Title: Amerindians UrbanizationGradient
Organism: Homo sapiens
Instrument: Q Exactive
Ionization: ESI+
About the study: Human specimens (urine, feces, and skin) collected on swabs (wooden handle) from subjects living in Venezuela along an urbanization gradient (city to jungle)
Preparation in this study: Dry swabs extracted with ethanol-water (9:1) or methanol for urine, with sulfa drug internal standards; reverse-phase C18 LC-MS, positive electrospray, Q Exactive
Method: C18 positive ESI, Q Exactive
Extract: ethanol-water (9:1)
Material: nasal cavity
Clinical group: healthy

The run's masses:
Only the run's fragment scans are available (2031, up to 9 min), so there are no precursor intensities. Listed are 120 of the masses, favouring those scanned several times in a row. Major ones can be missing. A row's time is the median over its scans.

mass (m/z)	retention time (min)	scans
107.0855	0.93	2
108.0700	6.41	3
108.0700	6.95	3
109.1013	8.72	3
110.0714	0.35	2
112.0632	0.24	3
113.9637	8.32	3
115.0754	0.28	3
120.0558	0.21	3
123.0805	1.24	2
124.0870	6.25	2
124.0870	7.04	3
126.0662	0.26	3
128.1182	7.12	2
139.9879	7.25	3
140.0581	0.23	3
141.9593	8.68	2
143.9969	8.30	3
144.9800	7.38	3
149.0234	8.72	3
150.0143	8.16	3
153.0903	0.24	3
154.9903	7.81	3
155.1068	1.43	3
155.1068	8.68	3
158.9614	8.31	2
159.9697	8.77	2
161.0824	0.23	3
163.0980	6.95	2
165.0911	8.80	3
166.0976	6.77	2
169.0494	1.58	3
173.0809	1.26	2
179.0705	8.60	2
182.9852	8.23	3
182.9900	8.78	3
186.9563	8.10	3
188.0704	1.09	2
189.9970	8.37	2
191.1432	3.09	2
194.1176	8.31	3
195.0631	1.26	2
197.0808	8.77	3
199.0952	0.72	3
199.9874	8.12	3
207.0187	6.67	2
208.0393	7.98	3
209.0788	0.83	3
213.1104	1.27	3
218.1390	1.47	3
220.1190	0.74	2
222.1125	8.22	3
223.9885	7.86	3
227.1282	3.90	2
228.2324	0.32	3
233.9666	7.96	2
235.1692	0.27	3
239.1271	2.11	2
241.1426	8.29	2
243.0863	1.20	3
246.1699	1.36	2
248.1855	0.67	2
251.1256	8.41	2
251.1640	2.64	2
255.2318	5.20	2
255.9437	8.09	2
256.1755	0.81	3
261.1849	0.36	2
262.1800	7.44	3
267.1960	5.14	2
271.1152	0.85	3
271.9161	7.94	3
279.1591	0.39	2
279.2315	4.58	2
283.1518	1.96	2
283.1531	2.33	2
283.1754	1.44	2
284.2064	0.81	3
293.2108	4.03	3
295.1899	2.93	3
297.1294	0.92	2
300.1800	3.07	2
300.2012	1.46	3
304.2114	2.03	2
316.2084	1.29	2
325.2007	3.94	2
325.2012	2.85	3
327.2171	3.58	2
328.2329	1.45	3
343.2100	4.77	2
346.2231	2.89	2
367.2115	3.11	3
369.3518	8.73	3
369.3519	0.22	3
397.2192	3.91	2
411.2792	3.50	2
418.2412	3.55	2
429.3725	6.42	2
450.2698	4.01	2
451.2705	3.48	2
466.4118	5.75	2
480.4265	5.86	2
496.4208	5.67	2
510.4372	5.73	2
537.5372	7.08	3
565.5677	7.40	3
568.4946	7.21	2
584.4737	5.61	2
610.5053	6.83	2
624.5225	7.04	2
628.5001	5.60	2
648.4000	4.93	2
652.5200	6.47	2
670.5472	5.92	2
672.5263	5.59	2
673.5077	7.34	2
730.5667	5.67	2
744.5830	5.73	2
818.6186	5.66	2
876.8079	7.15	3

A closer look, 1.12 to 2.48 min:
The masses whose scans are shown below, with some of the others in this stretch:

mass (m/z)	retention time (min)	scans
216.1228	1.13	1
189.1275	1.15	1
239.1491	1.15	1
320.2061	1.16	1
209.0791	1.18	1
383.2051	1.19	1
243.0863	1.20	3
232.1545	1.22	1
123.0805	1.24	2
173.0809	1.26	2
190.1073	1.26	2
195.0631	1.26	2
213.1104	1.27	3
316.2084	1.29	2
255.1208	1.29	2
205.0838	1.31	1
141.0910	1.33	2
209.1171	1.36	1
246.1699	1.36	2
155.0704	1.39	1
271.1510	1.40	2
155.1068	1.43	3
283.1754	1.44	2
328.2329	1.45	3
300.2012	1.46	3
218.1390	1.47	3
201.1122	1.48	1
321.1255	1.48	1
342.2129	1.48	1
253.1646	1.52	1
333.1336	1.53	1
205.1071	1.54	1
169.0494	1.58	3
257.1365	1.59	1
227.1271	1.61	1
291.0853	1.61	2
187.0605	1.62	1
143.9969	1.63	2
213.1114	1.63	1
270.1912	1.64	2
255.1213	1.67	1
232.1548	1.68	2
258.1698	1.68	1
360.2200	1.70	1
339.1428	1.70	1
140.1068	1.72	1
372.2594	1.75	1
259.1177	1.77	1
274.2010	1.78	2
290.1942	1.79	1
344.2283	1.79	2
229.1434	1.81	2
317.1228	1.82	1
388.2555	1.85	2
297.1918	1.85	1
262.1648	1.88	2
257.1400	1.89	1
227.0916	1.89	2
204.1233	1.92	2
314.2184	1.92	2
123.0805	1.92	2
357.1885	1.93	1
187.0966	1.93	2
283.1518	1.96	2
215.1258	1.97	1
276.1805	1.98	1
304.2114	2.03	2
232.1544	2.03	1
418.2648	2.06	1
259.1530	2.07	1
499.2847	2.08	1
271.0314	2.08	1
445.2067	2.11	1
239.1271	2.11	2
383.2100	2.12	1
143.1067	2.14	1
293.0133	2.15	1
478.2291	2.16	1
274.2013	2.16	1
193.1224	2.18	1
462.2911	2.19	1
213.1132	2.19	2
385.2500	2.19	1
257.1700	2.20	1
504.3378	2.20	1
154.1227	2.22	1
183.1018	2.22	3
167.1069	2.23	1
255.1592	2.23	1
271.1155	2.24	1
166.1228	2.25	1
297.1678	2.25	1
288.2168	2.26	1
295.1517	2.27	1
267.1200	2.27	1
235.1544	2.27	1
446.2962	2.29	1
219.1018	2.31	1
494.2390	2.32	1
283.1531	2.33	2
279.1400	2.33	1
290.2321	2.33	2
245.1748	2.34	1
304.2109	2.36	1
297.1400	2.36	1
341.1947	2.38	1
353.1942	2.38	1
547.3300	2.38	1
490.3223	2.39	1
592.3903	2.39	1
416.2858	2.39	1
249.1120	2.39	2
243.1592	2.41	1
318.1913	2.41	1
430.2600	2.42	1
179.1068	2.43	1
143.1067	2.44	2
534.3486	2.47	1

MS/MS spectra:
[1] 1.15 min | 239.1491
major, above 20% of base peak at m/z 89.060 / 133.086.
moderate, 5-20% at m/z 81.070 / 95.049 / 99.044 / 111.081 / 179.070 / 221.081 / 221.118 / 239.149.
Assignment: Tentatively pentaethylene glycol, OCCOCCOCCOCCOCCO or a related isomer (C10H22O6, [M+H]+). (p = 0.58).
Candidates for C10H22O6 [M+H]+, with the chance of each:
0.43 pentaethylene glycol, OCCOCCOCCOCCOCCO
0.57 something else
Peak assignments:
m/z 81.070 C6H9+
m/z 89.060 C4H9O2+
m/z 95.049 C6H7O+
m/z 99.044 C5H7O2+
m/z 111.081 C7H11O+
m/z 133.086 C6H13O3+
m/z 239.149 precursor

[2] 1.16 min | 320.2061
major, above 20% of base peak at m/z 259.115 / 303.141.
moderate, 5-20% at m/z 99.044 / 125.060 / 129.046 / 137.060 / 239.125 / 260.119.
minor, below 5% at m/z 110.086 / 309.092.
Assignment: Tentative composition C15H30NO6+. This ion alone may not settle the call. Much of the strong signal is not assigned to this ion.

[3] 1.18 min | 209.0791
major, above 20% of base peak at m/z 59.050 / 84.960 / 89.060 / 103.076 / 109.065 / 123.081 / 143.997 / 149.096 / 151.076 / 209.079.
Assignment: Tentative composition C9H14NaO4+. This ion alone may not settle the call. (p = 0.56).
Peak assignments:
m/z 59.050 C3H7O+
m/z 89.060 C4H9O2+
m/z 103.076 C5H11O2+
m/z 109.065 C7H9O+
m/z 151.076 C9H11O2+
m/z 209.079 precursor

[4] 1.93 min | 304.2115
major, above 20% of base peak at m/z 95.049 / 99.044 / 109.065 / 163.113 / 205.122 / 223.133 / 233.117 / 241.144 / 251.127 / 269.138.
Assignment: A weak lead: CAR 8:0;O, C15H29NO5, [M+H]+. This scan alone may not settle the call. (p = 0.65).
Peak assignments:
m/z 95.049 C6H7O+
m/z 99.044 C5H7O2+
m/z 109.065 C7H9O+
m/z 163.113 C11H15O+
m/z 205.122 C13H17O2+
m/z 223.133 C13H19O3+
m/z 241.144 C13H21O4+

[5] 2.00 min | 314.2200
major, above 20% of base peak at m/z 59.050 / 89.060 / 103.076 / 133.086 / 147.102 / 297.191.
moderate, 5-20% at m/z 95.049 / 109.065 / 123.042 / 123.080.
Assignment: Small ions: 103.076 C5H11O2+, 95.049 C6H7O+, 89.060 C4H9O2+, 59.050 C3H7O+. Commonly read as 89.060 (polyethylene glycol unit), though other structures fit.

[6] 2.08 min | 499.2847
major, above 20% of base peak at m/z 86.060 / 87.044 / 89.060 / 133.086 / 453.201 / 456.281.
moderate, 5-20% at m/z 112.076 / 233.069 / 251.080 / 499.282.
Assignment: Neutral losses: HNCO to 456.281. Small ions: 133.086 C6H13O3+, 112.076 C6H10NO+, 89.060 C4H9O2+, 87.044 C4H7O2+, 86.060 C4H8NO+. Commonly read as 133.086 (polyethylene glycol unit), 89.060 (polyethylene glycol unit), though other structures fit.

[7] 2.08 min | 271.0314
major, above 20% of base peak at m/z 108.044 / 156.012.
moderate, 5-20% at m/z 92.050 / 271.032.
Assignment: sulfamethizole, C9H10N4O2S2, [M+H]+, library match (level 2). SMILES Cc1nnc(NS(=O)(=O)c2ccc(N)cc2)s1. Belongs to Benzenoids / Benzene and substituted derivatives.
Peak assignments:
m/z 92.050 C6H6N+ from *c1ccc(N)cc1
m/z 108.044 C6H6NO+
m/z 156.012 C6H6NO2S+ from *S(=O)(=O)c1ccc(N)cc1
m/z 271.032 precursor

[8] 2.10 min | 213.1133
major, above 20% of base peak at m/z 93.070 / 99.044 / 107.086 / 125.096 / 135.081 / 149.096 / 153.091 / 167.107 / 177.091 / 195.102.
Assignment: Likely formula C11H16O4 ([M+H]+, ion C11H17O4+). (p = 0.87).
Peak assignments:
m/z 93.070 C7H9+
m/z 99.044 C5H7O2+
m/z 107.086 C8H11+
m/z 135.081 C9H11O+ loss of C2H6O3
m/z 149.096 C10H13O+ loss of CH2O2 + H2O
m/z 153.091 C9H13O2+ loss of C2H4O2
m/z 167.107 C10H15O2+ loss of CH2O2
m/z 177.091 C11H13O2+ loss of 2 H2O
m/z 195.102 C11H15O3+ loss of H2O

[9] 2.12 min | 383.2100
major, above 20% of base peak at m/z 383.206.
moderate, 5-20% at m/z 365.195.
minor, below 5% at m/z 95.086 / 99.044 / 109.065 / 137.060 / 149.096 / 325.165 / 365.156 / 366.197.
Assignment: Small ions: 149.096 C10H13O+, 109.065 C7H9O+, 99.044 C5H7O2+, 95.086 C7H11+.

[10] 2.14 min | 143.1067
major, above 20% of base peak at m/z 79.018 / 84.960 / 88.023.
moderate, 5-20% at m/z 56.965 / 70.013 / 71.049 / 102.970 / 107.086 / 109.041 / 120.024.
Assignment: Likely formula C8H14O2 ([M+H]+, ion C8H15O2+). Much of the strong signal is not assigned to this ion.

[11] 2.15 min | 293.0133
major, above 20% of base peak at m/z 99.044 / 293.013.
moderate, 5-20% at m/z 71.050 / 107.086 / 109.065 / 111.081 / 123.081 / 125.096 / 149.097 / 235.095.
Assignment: Appears at about the same time as scan 7, and the two masses fit one molecule, C9H10N4O2S2, as [M+H]+ there and [M+Na]+ here. So this ion is probably C9H10N4NaO2S2+.

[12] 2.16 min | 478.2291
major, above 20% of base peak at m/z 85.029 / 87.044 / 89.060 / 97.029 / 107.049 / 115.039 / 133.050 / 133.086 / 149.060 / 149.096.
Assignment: Tentatively CC(CCc1ccc(O)cc1)OC1OC(COC2OCC(O)(CO)C2O)C(O)C(O)C1O or a related isomer (C21H32O11, [M+NH4]+). (p = 0.62). Likely class: Fatty Acyls.
Peak assignments:
m/z 85.029 C4H5O2+
m/z 87.044 C4H7O2+
m/z 89.060 C4H9O2+
m/z 97.029 C5H5O2+
m/z 107.049 C7H7O+
m/z 115.039 C5H7O3+
m/z 133.050 C5H9O4+
m/z 133.086 C6H13O3+
m/z 149.060 C9H9O2+
m/z 149.096 C10H13O+

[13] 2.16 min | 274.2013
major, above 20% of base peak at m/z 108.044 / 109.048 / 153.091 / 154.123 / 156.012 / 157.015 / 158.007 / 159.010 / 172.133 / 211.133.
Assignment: Tentative composition C14H28NO4+. Much of the strong signal is not assigned to this ion.

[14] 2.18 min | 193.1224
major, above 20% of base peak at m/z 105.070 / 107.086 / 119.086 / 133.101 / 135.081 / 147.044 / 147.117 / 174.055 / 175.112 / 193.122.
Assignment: Composition C12H17O2+; not identified further. (p = 0.99).
Peak assignments:
m/z 105.070 C8H9+ loss of C4H8O2
m/z 107.086 C8H11+ loss of C4H6O2
m/z 119.086 C9H11+ loss of C3H6O2
m/z 133.101 C10H13+ loss of C2H4O2
m/z 135.081 C9H11O+ loss of C3H6O
m/z 147.117 C11H15+ loss of CH2O2
m/z 175.112 C12H15O+ loss of H2O
m/z 193.122 precursor

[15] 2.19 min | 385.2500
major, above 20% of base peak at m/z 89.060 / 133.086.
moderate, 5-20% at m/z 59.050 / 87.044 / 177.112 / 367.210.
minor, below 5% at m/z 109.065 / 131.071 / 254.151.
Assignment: Small ions: 133.086 C6H13O3+, 89.060 C4H9O2+, 87.044 C4H7O2+, 59.050 C3H7O+. Commonly read as 133.086 (polyethylene glycol unit), 89.060 (polyethylene glycol unit), though other structures fit.

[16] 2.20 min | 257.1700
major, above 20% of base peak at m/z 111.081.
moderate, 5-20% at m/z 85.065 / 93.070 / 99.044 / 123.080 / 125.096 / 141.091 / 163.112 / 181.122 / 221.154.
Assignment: Small ions: 111.081 C7H11O+, 93.070 C7H9+, 85.065 C5H9O+.

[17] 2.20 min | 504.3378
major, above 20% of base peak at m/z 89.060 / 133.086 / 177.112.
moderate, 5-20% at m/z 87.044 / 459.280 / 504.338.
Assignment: Tentatively CCOCCOCCOCCOCCOCCOCCOCCOCCOCCOCCO (C22H46O11, [M+NH4]+). (p = 0.64). Likely class: Organooxygen compounds.
Candidates for C22H46O11 [M+NH4]+, with the chance of each:
0.64 CCOCCOCCOCCOCCOCCOCCOCCOCCOCCOCCO
0.03 OCCOCCOCCOCCOCCCCOCCOCCOCCOCCOCCO
0.33 something else
Peak assignments:
m/z 87.044 C4H7O2+
m/z 89.060 C4H9O2+
m/z 133.086 C6H13O3+
m/z 177.112 C8H17O4+
m/z 459.280 C20H43O11+ loss of C2H7N
m/z 504.338 precursor

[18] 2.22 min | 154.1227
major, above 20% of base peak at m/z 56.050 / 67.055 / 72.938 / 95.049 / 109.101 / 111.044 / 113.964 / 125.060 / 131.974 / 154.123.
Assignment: Composition C9H16NO+; not identified further.

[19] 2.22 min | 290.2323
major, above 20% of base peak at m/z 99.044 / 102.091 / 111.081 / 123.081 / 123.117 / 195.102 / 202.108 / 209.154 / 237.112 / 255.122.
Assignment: Tentative composition C15H32NO4+. (p = 0.61).
Peak assignments:
m/z 99.044 C5H7O2+
m/z 111.081 C7H11O+
m/z 123.117 C9H15+
m/z 209.154 C13H21O2+

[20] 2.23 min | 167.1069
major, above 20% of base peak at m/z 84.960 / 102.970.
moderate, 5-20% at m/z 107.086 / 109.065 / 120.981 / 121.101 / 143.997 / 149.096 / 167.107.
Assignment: Likely formula C10H14O2 ([M+H]+, ion C10H15O2+). Much of the strong signal is not assigned to this ion.

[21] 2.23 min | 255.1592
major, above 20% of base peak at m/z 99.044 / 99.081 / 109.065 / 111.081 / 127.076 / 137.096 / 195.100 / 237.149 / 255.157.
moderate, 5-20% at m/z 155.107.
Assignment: Likely formula C14H22O4 ([M+H]+, ion C14H23O4+). (p = 0.75).
Peak assignments:
m/z 99.044 C5H7O2+
m/z 99.081 C6H11O+
m/z 109.065 C7H9O+
m/z 111.081 C7H11O+
m/z 127.076 C7H11O2+
m/z 137.096 C9H13O+
m/z 155.107 C9H15O2+
m/z 237.149 C14H21O3+ loss of H2O
m/z 255.157 precursor

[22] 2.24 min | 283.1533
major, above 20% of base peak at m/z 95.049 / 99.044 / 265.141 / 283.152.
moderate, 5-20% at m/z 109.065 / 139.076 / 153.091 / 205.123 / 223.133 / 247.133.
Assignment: Neutral losses: 2 H2O to 247.133, C2H4O2 to 223.133. Small ions: 109.065 C7H9O+, 99.044 C5H7O2+, 95.049 C6H7O+.

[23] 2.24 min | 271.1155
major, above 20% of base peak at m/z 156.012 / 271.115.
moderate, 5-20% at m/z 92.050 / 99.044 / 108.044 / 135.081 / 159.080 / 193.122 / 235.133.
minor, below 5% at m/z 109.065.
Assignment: Tentative composition C11H20NaO6+. This ion alone may not settle the call.

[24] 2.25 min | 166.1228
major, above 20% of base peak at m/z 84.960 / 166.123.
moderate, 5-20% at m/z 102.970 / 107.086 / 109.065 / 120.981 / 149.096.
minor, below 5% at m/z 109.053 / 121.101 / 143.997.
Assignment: Composition C10H16NO+; not identified further.

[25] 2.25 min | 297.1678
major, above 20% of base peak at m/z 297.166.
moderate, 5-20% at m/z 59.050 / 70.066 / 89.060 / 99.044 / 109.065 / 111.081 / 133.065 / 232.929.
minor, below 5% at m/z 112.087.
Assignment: Small ions: 111.081 C7H11O+, 99.044 C5H7O2+, 89.060 C4H9O2+, 70.066 C4H8N+, 59.050 C3H7O+. Commonly read as 89.060 (polyethylene glycol unit), 70.066 (proline immonium), though other structures fit.

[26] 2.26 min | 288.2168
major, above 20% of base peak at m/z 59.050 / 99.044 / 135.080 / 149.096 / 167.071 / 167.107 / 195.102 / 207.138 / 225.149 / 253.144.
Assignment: Likely formula C15H26O4 ([M+NH4]+, ion C15H30NO4+). This scan alone may not settle the call. (p = 0.75).
Peak assignments:
m/z 59.050 C3H7O+
m/z 99.044 C5H7O2+
m/z 135.080 C9H11O+
m/z 149.096 C10H13O+
m/z 207.138 C13H19O2+
m/z 225.149 C13H21O3+

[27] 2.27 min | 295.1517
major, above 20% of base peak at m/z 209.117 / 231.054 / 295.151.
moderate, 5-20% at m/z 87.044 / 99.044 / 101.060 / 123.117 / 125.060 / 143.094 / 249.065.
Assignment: Likely formula C14H24O5 ([M+Na]+, ion C14H24NaO5+). (p = 0.77).
Peak assignments:
m/z 87.044 C4H7O2+
m/z 99.044 C5H7O2+
m/z 101.060 C5H9O2+
m/z 123.117 C9H15+
m/z 125.060 C7H9O2+
m/z 209.117 C12H17O3+
m/z 295.151 precursor

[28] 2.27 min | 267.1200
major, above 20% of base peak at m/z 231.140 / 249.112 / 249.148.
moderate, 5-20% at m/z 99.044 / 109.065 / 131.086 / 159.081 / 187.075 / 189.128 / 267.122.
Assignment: Tentative composition C12H20NaO5+.

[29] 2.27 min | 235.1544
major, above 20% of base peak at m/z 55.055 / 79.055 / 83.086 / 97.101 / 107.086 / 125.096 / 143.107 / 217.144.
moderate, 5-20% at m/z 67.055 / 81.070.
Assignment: A weak lead: MG 8:0;O, C11H22O5, [M+H]+. (p = 0.77).
Peak assignments:
m/z 55.055 C4H7+
m/z 67.055 C5H7+
m/z 79.055 C6H7+
m/z 81.070 C6H9+
m/z 83.086 C6H11+
m/z 97.101 C7H13+
m/z 107.086 C8H11+
m/z 143.107 C8H15O2+ loss of C3H8O3
m/z 217.144 C11H21O4+ loss of H2O

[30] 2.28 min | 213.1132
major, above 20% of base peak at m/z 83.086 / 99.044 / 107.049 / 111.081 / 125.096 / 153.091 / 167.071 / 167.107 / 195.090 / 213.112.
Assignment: Tentative composition C11H17O4+. (p = 0.88).
Peak assignments:
m/z 83.086 C6H11+
m/z 99.044 C5H7O2+
m/z 107.049 C7H7O+
m/z 111.081 C7H11O+
m/z 153.091 C9H13O2+ loss of C2H4O2
m/z 167.071 C9H11O3+ loss of C2H6O
m/z 167.107 C10H15O2+ loss of CH2O2
m/z 213.112 precursor

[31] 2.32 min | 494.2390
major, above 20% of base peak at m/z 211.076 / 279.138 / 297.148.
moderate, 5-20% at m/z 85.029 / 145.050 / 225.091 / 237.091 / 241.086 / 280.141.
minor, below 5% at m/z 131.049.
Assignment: Likely formula C25H32O9 ([M+NH4]+, ion C25H36NO9+). Much of the strong signal is not assigned to this ion.

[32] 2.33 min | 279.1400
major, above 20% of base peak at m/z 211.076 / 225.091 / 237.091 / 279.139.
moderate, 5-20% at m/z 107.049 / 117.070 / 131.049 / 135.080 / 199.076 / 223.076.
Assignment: Likely formula C19H18O2 ([M+H]+, ion C19H19O2+). (p = 0.90).
Peak assignments:
m/z 107.049 C7H7O+
m/z 117.070 C9H9+
m/z 131.049 C9H7O+
m/z 135.080 C9H11O+
m/z 199.076 C13H11O2+ loss of C6H8
m/z 211.076 C14H11O2+ loss of C5H8
m/z 223.076 C15H11O2+ loss of C4H8
m/z 225.091 C15H13O2+ loss of C4H6
m/z 237.091 C16H13O2+ loss of C3H6
m/z 279.139 precursor

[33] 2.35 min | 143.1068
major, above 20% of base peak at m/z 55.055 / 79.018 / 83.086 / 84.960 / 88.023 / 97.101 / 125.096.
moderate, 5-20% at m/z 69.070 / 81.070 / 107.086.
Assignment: Likely formula C8H14O2 ([M+H]+, ion C8H15O2+). (p = 0.84).
Peak assignments:
m/z 55.055 C4H7+ loss of C4H8O2
m/z 69.070 C5H9+ loss of C3H6O2
m/z 81.070 C6H9+ loss of C2H6O2
m/z 83.086 C6H11+ loss of C2H4O2
m/z 97.101 C7H13+ loss of CH2O2
m/z 107.086 C8H11+ loss of 2 H2O

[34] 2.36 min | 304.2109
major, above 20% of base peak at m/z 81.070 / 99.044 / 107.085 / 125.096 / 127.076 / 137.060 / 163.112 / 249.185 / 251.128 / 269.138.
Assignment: Tentative composition C15H30NO5+. This scan alone may not settle the call. (p = 0.75).
Peak assignments:
m/z 81.070 C6H9+
m/z 99.044 C5H7O2+
m/z 107.085 C8H11+
m/z 127.076 C7H11O2+
m/z 137.060 C8H9O2+
m/z 163.112 C11H15O+

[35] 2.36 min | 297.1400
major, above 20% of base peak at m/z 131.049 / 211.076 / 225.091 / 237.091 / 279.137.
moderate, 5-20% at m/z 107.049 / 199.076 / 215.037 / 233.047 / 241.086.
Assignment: Unknown.

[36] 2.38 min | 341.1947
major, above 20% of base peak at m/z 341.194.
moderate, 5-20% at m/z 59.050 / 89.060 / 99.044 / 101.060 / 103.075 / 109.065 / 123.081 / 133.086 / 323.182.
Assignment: Formula candidates: C18H29O6+, score 0.81. Assuming C18H29O6+: peaks explained: 133.086 C6H13O3+, 109.065 C7H9O+, 103.075 C5H11O2+, 101.060 C5H9O2+, 99.044 C5H7O2+, 89.060 C4H9O2+, 59.050 C3H7O+.

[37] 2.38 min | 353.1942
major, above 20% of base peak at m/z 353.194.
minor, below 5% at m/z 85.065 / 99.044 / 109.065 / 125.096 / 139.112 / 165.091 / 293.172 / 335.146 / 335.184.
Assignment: Likely formula C17H30O6 ([M+Na]+, ion C17H30NaO6+). This scan alone may not settle the call. (p = 0.83).
Peak assignments:
m/z 85.065 C5H9O+
m/z 99.044 C5H7O2+
m/z 109.065 C7H9O+
m/z 139.112 C9H15O+
m/z 165.091 C10H13O2+
m/z 293.172 C15H26NaO4+ loss of C2H4O2
m/z 335.184 C17H28NaO5+ loss of H2O
m/z 353.194 precursor

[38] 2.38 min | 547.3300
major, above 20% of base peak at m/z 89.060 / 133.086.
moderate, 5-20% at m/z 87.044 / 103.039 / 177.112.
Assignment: [M+H]+ of C24H50O13, probably dodecaethylene glycol, OCCOCCOCCOCCOCCOCCOCCOCCOCCOCCOCCOCCO. (p = 0.84). Likely class: Organooxygen compounds.
Candidates for C24H50O13 [M+H]+, with the chance of each:
0.84 dodecaethylene glycol, OCCOCCOCCOCCOCCOCCOCCOCCOCCOCCOCCOCCO
0.16 something else
Peak assignments:
m/z 87.044 C4H7O2+
m/z 89.060 C4H9O2+ from *CCOCCO
m/z 103.039 C4H7O3+
m/z 133.086 C6H13O3+ from *CCOCCOCCO
m/z 177.112 C8H17O4+ from *CCOCCOCCOCCO

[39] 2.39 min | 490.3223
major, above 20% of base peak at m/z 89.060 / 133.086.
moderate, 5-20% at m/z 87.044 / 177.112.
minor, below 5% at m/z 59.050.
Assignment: [M+NH4]+ of C21H44O11, probably COCCOCCOCCOCCOCCOCCOCCOCCOCCOCCO. (p = 0.72). Likely class: Organooxygen compounds.
Candidates for C21H44O11 [M+NH4]+, with the chance of each:
0.72 COCCOCCOCCOCCOCCOCCOCCOCCOCCOCCO
0.28 something else
Peak assignments:
m/z 59.050 C3H7O+
m/z 87.044 C4H7O2+
m/z 89.060 C4H9O2+
m/z 133.086 C6H13O3+
m/z 177.112 C8H17O4+

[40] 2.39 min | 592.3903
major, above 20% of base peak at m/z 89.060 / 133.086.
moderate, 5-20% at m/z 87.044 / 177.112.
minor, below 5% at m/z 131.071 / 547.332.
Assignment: Likely formula C26H54O13 ([M+NH4]+, ion C26H58NO13+). (p = 0.77). Likely class: Organooxygen compounds.
Candidates for C26H54O13 [M+NH4]+, with the chance of each:
0.43 CCOCCOCCOCCOCCOCCOCCOCCOCCOCCOCCOCCOCCO
0.05 OCCOCCOCCOCCOCCOCCCCOCCOCCOCCOCCOCCOCCO
0.52 something else
Peak assignments:
m/z 87.044 C4H7O2+
m/z 89.060 C4H9O2+
m/z 131.071 C6H11O3+
m/z 133.086 C6H13O3+
m/z 177.112 C8H17O4+
m/z 547.332 C24H51O13+ loss of C2H7N

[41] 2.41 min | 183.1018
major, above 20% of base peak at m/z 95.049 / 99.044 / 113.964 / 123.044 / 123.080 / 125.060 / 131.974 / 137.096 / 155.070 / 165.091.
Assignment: Likely formula C10H14O3 ([M+H]+, ion C10H15O3+). (p = 0.78).
Peak assignments:
m/z 95.049 C6H7O+ loss of C4H8O2
m/z 99.044 C5H7O2+ loss of C5H8O
m/z 123.044 C7H7O2+ loss of C3H8O
m/z 125.060 C7H9O2+ loss of C3H6O
m/z 137.096 C9H13O+ loss of CH2O2
m/z 155.070 C8H11O3+ loss of C2H4
m/z 165.091 C10H13O2+ loss of H2O

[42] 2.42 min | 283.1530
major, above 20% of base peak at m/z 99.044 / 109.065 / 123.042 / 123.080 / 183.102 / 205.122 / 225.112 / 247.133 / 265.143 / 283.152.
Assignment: Neutral losses: H2O to 265.143, 2 H2O to 247.133. Small ions: 109.065 C7H9O+, 99.044 C5H7O2+.

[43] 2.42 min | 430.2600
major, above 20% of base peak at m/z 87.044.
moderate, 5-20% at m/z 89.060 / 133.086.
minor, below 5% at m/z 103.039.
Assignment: Formula candidates: C25H36NO5+, score 0.50. Small ions: 89.060 C4H9O2+, 87.044 C4H7O2+. Commonly read as 89.060 (polyethylene glycol unit), though other structures fit.

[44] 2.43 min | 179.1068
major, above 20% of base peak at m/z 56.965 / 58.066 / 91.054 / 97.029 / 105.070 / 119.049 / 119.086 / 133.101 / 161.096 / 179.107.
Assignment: Likely formula C11H14O2 ([M+H]+, ion C11H15O2+). (p = 0.81).
Peak assignments:
m/z 91.054 C7H7+ loss of C4H8O2
m/z 97.029 C5H5O2+ loss of C6H10
m/z 105.070 C8H9+ loss of C3H6O2
m/z 119.049 C8H7O+ loss of C3H8O
m/z 119.086 C9H11+ loss of C2H4O2
m/z 133.101 C10H13+ loss of CH2O2
m/z 161.096 C11H13O+ loss of H2O
m/z 179.107 precursor

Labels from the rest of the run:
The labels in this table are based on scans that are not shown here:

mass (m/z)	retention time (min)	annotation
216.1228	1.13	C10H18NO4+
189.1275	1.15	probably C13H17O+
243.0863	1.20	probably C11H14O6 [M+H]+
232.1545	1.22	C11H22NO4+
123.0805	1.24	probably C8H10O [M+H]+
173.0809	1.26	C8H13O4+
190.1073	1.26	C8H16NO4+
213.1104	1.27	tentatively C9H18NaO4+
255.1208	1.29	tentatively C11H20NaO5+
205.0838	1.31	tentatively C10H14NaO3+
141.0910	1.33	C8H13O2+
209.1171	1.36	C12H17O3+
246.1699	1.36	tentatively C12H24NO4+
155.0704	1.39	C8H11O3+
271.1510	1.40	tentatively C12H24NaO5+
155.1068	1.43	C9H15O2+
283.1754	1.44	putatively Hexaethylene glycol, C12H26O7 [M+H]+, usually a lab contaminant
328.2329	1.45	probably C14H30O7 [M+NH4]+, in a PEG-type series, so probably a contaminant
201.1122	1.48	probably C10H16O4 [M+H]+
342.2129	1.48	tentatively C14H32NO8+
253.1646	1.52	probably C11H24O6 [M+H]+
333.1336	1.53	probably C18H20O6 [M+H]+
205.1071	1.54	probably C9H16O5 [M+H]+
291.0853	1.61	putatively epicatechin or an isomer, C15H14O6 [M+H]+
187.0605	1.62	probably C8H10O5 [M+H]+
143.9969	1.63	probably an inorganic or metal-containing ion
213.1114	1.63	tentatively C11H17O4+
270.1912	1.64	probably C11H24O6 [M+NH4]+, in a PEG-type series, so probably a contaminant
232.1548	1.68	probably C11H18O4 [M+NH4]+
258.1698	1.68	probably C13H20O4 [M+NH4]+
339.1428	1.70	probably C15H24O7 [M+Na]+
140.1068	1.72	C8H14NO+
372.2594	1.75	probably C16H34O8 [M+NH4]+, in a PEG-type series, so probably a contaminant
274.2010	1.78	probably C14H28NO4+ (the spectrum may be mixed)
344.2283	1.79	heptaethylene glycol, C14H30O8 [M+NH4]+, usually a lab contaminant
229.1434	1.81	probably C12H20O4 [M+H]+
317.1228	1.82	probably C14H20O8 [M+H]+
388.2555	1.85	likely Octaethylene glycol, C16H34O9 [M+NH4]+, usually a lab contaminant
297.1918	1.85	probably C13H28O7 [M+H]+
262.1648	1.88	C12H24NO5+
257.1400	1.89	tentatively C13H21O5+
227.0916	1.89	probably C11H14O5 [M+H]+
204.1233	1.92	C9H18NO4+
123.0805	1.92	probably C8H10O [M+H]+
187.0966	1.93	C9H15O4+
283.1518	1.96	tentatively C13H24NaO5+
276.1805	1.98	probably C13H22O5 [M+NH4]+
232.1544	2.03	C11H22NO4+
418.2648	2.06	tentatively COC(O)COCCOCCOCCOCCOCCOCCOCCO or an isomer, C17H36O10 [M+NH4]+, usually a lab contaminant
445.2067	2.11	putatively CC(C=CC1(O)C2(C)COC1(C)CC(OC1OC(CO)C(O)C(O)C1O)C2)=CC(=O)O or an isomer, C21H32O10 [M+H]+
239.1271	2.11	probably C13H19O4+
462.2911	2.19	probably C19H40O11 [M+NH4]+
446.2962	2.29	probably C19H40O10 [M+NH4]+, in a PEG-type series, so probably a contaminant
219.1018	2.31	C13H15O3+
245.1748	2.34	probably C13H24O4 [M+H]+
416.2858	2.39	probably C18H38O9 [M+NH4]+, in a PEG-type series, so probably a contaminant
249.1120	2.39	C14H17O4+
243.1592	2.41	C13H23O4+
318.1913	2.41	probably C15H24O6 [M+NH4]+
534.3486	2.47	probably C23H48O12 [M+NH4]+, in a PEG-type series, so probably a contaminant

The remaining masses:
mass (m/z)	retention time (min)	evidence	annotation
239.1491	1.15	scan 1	tentatively pentaethylene glycol or an isomer, C10H22O6 [M+H]+, usually a lab contaminant
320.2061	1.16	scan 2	tentatively C15H30NO6+ (the spectrum may be mixed)
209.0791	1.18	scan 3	tentatively C9H14NaO4+
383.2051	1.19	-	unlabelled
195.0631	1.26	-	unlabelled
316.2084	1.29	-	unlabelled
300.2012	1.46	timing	probably [M+NH4]+ of the molecule that gives 283.1754 (putatively Hexaethylene glycol), usually a lab contaminant
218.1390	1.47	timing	probably [M+NH4]+ of the molecule that gives 201.1122 (C10H16O4)
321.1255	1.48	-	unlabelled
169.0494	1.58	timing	probably [M+H-H2O]+ of the molecule that gives 187.0605 (C8H10O5)
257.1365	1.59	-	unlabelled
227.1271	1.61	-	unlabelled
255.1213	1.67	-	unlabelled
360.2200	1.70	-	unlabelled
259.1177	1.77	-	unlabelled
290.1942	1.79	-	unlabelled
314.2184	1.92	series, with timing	probably [M+NH4]+ of the molecule that gives 297.1918 (C13H28O7)
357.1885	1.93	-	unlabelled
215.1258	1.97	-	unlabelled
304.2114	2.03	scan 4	tentatively CAR 8:0;O, C15H29NO5 [M+H]+
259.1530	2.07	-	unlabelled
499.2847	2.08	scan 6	unlabelled
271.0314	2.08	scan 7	putatively sulfamethizole, C9H10N4O2S2 [M+H]+, often an added standard
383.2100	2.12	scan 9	unlabelled
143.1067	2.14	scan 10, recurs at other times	probably C8H14O2 [M+H]+ (the spectrum may be mixed) (perhaps background, or a peak's tail)
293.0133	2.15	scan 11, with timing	probably [M+Na]+ of the molecule that gives 271.0314 (putatively sulfamethizole), often an added standard
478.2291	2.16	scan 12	tentatively CC(CCc1ccc(O)cc1)OC1OC(COC2OCC(O)(CO)C2O)C(O)C(O)C1O or an isomer, C21H32O11 [M+NH4]+
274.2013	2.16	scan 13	tentatively C14H28NO4+ (the spectrum may be mixed)
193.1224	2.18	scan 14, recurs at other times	C12H17O2+ (perhaps background, or a peak's tail)
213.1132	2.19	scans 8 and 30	probably C11H16O4 [M+H]+
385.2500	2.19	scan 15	unlabelled
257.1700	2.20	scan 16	unlabelled
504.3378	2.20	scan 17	tentatively CCOCCOCCOCCOCCOCCOCCOCCOCCOCCOCCO, C22H46O11 [M+NH4]+, usually a lab contaminant
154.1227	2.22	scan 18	probably C9H16NO+
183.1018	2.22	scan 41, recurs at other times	probably C10H14O3 [M+H]+ (perhaps background, or a peak's tail)
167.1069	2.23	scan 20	probably C10H14O2 [M+H]+ (the spectrum may be mixed)
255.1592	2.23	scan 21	probably C14H22O4 [M+H]+
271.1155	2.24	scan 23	tentatively C11H20NaO6+
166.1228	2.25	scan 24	probably C10H16NO+
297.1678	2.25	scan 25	unlabelled
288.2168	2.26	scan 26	probably C15H26O4 [M+NH4]+
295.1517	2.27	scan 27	probably C14H24O5 [M+Na]+
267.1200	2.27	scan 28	tentatively C12H20NaO5+
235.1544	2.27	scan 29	tentatively MG 8:0;O, C11H22O5 [M+H]+
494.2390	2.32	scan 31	probably C25H32O9 [M+NH4]+ (the spectrum may be mixed)
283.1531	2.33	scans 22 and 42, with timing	probably [M+H-H2O]+ of the molecule that gives 318.1913 (C15H24O6)
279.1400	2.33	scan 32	probably C19H18O2 [M+H]+
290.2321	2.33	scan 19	tentatively C15H32NO4+
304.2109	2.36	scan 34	tentatively C15H30NO5+
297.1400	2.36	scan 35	unlabelled
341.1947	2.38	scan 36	unlabelled
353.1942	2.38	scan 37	probably C17H30O6 [M+Na]+
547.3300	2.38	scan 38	likely dodecaethylene glycol, C24H50O13 [M+H]+, usually a lab contaminant
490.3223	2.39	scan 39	likely COCCOCCOCCOCCOCCOCCOCCOCCOCCOCCO, C21H44O11 [M+NH4]+, usually a lab contaminant
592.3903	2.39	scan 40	probably C26H54O13 [M+NH4]+, in a PEG-type series, so probably a contaminant
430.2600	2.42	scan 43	unlabelled
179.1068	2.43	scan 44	probably C11H14O2 [M+H]+
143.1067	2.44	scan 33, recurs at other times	probably C8H14O2 [M+H]+ (perhaps background, or a peak's tail)

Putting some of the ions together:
- At 1.44 min, 2 masses probably come from one molecule, putatively Hexaethylene glycol (C12H26O7), usually a lab contaminant: 283.1754 [M+H]+ and 300.2012 [M+NH4]+.
- At 1.48 min, 2 masses probably come from one molecule, C10H16O4: 201.1122 [M+H]+ and 218.1390 [M+NH4]+.
- At 1.62 min, 2 masses probably come from one molecule, C8H10O5: 187.0605 [M+H]+ and 169.0494 [M+H-H2O]+.
- At 1.85 min, 2 masses probably come from one molecule, C13H28O7: 297.1918 [M+H]+ and 314.2184 [M+NH4]+.
- At 2.08 min, 2 masses probably come from one molecule, putatively sulfamethizole (C9H10N4O2S2), often an added standard: 271.0314 [M+H]+ and 293.0133 [M+Na]+.
- At 2.41 min, 2 masses probably come from one molecule, C15H24O6: 318.1913 [M+NH4]+ and 283.1531 [M+H-H2O]+.